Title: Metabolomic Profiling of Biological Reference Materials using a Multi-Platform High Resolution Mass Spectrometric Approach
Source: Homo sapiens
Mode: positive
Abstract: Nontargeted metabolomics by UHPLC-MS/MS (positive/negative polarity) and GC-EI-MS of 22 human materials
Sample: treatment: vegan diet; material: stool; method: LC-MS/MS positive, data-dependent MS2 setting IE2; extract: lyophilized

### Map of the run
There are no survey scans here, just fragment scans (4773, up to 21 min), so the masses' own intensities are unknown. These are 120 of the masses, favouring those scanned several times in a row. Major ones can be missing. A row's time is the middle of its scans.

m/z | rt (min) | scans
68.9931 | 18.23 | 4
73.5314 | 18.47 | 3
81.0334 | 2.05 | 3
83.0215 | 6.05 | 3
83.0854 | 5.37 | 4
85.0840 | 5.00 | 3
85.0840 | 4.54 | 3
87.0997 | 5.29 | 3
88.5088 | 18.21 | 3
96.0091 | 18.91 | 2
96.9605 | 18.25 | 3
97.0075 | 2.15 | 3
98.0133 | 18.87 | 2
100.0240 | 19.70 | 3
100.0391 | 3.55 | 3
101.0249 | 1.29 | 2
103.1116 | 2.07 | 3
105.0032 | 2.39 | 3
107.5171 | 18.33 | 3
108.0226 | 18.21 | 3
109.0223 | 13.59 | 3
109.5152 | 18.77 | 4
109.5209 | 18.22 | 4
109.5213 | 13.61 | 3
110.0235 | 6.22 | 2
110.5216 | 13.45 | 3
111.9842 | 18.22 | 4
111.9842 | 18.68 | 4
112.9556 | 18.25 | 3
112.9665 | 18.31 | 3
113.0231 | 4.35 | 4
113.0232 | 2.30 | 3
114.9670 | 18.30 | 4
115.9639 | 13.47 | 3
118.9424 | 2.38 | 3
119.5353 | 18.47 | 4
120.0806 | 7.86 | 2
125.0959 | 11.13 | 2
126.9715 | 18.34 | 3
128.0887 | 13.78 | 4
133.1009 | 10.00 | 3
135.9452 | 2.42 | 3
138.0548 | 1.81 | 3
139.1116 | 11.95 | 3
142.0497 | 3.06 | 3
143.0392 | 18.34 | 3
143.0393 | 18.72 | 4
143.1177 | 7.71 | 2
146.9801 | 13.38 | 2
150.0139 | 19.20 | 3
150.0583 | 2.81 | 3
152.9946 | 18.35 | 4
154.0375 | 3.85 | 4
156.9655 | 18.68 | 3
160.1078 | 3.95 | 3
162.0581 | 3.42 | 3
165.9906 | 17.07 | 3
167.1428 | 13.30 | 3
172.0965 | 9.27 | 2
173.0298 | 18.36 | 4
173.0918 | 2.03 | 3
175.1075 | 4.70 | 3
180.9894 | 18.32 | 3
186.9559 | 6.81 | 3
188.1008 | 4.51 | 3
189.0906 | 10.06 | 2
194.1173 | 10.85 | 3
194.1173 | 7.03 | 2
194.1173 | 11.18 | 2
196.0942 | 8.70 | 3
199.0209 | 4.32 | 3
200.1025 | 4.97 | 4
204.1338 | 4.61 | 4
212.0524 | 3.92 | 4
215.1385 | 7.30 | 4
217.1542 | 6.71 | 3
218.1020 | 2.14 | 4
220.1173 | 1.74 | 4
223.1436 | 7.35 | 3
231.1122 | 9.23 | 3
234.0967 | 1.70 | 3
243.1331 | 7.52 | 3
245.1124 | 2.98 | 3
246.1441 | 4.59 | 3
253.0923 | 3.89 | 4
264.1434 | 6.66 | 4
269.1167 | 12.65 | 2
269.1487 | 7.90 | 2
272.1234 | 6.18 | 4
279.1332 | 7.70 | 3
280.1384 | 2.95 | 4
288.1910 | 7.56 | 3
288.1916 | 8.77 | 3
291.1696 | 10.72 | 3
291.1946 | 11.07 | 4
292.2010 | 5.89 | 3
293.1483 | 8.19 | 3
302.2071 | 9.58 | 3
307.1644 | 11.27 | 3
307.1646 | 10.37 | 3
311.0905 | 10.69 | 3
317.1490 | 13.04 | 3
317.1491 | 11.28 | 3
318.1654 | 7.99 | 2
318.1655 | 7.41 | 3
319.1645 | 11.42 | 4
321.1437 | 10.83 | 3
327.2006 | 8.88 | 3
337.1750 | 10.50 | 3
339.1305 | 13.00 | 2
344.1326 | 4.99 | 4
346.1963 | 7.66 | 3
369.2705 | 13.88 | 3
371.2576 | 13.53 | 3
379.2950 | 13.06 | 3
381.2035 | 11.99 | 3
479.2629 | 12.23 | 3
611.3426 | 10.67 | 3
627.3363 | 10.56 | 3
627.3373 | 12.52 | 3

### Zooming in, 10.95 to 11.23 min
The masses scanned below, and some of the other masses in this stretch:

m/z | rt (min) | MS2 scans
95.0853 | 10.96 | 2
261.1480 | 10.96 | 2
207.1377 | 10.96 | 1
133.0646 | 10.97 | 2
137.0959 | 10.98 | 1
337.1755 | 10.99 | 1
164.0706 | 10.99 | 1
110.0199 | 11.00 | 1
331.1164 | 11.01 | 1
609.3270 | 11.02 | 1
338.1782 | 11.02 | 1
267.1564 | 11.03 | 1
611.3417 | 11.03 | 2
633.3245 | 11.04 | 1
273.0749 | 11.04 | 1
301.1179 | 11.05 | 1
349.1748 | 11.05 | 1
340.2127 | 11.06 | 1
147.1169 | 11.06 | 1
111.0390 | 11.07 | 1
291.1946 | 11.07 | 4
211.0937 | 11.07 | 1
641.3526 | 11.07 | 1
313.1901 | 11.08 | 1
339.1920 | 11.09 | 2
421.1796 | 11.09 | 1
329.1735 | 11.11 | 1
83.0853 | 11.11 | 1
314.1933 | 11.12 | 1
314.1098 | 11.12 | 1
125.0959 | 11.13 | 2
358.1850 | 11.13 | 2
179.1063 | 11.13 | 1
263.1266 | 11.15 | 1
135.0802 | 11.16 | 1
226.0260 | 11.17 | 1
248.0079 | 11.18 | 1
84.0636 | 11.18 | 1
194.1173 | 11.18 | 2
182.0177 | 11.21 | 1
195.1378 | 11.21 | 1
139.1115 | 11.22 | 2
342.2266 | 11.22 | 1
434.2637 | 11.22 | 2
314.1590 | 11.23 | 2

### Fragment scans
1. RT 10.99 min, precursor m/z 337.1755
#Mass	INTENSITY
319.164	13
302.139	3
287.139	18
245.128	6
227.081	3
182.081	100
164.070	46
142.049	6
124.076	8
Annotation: Ion formula probably C17H25N2O5+. This scan alone may not settle the call. Estimated probability 0.77.
Peak assignments: 124.076 C7H10NO+ | 142.049 C6H8NO3+ | 164.070 C9H10NO2+ | 182.081 C9H12NO3+ | 245.128 C14H17N2O2+ (loss of C3H8O3) | 287.139 C16H19N2O3+ | 319.164 C17H23N2O4+ (loss of H2O)

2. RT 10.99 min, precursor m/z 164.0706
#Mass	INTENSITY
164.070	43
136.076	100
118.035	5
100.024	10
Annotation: Ion formula probably C9H10NO2+. This scan alone may not settle the call. Estimated probability 0.76.
Chance of each structure for C9H9NO2 [M+H]+: 0.07 3,4-dihydro-2H-pyrano[3,2-c]pyridine-8-carbaldehyde, O=Cc1cncc2c1OCCC2 | 0.05 5-hydroxy-2,3-dihydroindole-1-carbaldehyde, O=CN1CCc2cc(O)ccc21 | 0.88 none of these
Peak assignments: 136.076 C8H10NO+ (loss of CO) | 164.070 precursor

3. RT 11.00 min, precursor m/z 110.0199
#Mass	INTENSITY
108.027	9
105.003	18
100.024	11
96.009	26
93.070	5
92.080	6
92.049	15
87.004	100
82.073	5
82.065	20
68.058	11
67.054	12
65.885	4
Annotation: Likely inorganic or metal-containing ion. This scan alone may not settle the call. Estimated probability 0.90.

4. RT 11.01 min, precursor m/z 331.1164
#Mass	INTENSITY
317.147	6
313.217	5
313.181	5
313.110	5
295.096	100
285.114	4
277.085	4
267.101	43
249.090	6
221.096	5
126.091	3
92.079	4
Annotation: Likely formula C18H18O6 ([M+H]+, ion C18H19O6+). Estimated probability 0.87.
Chance of each structure for C18H18O6 [M+H]+: 0.25 O=C(O)CCc1ccc(O)c(-c2cc(CCC(=O)O)ccc2O)c1 | 0.08 O=C(O)CCc1ccc(Oc2cc(CCC(=O)O)ccc2O)cc1 | 0.67 none of these
Peak assignments: 221.096 C16H13O+ | 249.090 C17H13O2+ | 267.101 C17H15O3+ (loss of CH2O2 + H2O) | 295.096 C18H15O4+ (loss of 2 H2O)

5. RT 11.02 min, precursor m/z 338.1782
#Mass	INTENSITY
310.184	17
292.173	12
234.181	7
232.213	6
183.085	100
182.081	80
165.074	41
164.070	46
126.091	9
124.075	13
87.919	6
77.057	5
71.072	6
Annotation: Losses from the precursor: CO to 310.184, CH2O2 to 292.173. Low-mass fragments fit 126.091 C7H12NO+, 124.075 C7H10NO+.

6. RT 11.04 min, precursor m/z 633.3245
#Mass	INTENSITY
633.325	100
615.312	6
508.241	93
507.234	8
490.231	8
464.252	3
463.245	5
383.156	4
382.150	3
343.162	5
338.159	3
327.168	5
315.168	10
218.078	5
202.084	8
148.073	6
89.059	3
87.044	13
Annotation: Likely formula C33H46N4O7 ([M+Na]+, ion C33H46N4NaO7+). Another ion of the same compound would help confirm this. Estimated probability 0.87.
Peak assignments: 87.044 C4H7O2+ | 148.073 C7H11NNaO+ | 202.084 C10H13NNaO2+ | 218.078 C10H13NNaO3+ | 315.168 C16H24N2NaO3+ | 327.168 C17H24N2NaO3+ | 343.162 C17H24N2NaO4+ | 490.231 C26H33N3NaO5+ | 507.234 C28H36NaO7+ | 508.241 C26H35N3NaO6+ | 615.312 C33H44N4NaO6+ (loss of H2O) | 633.325 precursor

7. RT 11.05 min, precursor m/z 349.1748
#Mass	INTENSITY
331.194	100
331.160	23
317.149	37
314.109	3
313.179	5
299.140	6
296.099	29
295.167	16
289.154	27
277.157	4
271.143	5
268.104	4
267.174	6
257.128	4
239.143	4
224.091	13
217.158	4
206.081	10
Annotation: Losses from the precursor: CH4O to 317.149, C2H4O2 to 289.154.

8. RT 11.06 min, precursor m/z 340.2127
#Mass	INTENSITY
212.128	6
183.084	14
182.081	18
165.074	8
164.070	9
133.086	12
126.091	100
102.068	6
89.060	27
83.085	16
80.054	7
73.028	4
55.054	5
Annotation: Low-mass fragments fit 133.086 C6H13O3+, 126.091 C7H12NO+, 89.060 C4H9O2+, 83.085 C6H11+, 55.054 C4H7+. Possible markers: 89.060 (polyethylene glycol unit).

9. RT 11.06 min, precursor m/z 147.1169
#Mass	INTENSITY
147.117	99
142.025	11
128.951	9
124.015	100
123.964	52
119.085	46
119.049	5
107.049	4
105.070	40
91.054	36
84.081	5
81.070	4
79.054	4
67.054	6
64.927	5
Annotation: Ion formula C11H15+; adduct and structure open. This scan alone may not settle the call.

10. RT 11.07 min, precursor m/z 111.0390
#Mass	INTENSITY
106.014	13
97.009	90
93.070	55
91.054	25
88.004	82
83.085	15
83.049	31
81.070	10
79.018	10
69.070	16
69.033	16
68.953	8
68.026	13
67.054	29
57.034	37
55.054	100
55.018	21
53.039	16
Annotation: No confident match or formula.

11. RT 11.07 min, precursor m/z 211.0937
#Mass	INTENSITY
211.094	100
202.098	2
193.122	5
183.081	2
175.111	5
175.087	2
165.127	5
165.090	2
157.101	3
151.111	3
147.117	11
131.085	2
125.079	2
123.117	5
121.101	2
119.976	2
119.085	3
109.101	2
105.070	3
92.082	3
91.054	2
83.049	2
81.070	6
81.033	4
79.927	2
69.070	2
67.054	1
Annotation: Ion formula probably C9H16NaO4+.

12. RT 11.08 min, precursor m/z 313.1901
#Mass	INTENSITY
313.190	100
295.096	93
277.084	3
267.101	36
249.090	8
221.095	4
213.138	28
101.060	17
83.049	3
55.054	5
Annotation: Low-mass fragments fit 101.060 C5H9O2+, 55.054 C4H7+.

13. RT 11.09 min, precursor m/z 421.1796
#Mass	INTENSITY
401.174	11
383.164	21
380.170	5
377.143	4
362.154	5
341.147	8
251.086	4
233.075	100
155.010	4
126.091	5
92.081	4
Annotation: Losses from the precursor: HF to 401.174. Low-mass fragments fit 126.091 C7H12NO+.

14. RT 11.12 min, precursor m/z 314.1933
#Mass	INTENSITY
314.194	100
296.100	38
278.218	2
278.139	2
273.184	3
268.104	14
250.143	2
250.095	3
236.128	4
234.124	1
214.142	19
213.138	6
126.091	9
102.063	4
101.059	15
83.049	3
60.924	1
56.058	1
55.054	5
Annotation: Low-mass fragments fit 101.059 C5H9O2+, 83.049 C5H7O+, 55.054 C4H7+.

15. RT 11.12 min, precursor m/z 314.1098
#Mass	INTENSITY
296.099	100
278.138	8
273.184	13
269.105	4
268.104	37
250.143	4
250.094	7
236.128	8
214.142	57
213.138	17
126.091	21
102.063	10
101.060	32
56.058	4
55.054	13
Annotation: Ion formula probably C18H17O5+. What was isolated is the M+1 isotope of that ion.

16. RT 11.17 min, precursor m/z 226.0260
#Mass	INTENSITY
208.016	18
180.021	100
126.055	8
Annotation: Likely formula C10H8ClNO3 ([M+H]+, ion C10H9ClNO3+). Estimated probability 0.85.
Peak assignments: 126.055 C6H8NO2+ (loss of C4HClO) | 180.021 C9H7ClNO+ (loss of CH2O2) | 208.016 C10H7ClNO2+ (loss of H2O)

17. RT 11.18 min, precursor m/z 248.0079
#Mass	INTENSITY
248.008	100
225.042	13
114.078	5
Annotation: Comes out with scan 16, and the two masses fit one molecule, C10H8ClNO3, as [M+H]+ there and [M+Na]+ here. The ion is then C10H8ClNNaO3+.

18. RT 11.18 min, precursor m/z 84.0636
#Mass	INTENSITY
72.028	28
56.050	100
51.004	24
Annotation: Likely formula C4H6N2 ([M+H]+, ion C4H7N2+). What was isolated is the M+1 isotope of that ion. Estimated probability 0.91.

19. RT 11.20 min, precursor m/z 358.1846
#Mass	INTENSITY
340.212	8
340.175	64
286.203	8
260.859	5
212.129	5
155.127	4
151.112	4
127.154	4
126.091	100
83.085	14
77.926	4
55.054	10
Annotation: Losses from the precursor: H2O to 340.175. Formula candidates: C17H28NO7+, score 0.94. The first would be C17H27NO7 as [M+H]+. Assuming C17H28NO7+: assigned ions: 340.175 C17H26NO6+, 212.129 C11H18NO3+, 151.112 C10H15O+, 126.091 C7H12NO+, 83.085 C6H11+, 55.054 C4H7+.

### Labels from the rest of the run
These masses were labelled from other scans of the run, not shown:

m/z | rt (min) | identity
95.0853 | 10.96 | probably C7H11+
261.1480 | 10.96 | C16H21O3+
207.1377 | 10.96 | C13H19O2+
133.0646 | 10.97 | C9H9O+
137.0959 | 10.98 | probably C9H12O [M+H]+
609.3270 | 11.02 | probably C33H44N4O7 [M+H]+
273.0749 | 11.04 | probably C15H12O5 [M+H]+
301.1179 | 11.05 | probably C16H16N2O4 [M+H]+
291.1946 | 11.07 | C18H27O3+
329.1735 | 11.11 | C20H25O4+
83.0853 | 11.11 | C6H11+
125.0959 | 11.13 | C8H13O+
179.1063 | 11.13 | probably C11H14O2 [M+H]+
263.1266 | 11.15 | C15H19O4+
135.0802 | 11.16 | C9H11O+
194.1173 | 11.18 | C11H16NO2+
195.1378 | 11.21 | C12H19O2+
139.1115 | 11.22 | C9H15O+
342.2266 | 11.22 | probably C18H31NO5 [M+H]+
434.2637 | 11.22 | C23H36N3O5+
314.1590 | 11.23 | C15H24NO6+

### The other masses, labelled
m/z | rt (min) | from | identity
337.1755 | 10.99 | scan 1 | tentatively C17H25N2O5+
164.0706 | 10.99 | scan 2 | tentatively C9H10NO2+
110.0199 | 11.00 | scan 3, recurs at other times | probably an inorganic or metal-containing ion (perhaps background, or a peak's tail)
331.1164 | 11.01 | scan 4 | probably C18H18O6 [M+H]+
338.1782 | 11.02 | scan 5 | not assigned
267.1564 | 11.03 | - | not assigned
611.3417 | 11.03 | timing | probably [M+H]+ of the molecule that gives 633.3245 (C33H46N4O7)
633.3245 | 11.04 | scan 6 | probably C33H46N4O7 [M+Na]+
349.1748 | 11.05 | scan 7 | not assigned
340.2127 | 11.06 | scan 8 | not assigned
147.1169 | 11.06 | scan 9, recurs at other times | probably C11H15+ (perhaps background, or a peak's tail)
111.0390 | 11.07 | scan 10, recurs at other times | not assigned (perhaps background, or a peak's tail)
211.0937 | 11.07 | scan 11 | tentatively C9H16NaO4+
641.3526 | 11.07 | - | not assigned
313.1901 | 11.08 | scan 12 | not assigned
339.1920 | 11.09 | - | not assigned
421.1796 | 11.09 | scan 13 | not assigned
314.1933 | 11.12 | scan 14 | not assigned
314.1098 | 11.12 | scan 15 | perhaps an isotope peak of C18H17O5+
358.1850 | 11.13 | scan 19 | not assigned
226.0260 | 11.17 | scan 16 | probably C10H8ClNO3 [M+H]+
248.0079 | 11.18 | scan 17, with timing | probably [M+Na]+ of the molecule that gives 226.0260 (C10H8ClNO3)
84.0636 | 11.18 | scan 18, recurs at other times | perhaps an isotope peak of C4H7N2+ (perhaps background, or a peak's tail)
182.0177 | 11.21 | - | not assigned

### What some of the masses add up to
- At 11.04 min, 2 masses probably come from one molecule, C33H46N4O7: 633.3245 [M+Na]+ and 611.3417 [M+H]+.
- At 11.17 min, 2 masses probably come from one molecule, C10H8ClNO3: 226.0260 [M+H]+ and 248.0079 [M+Na]+.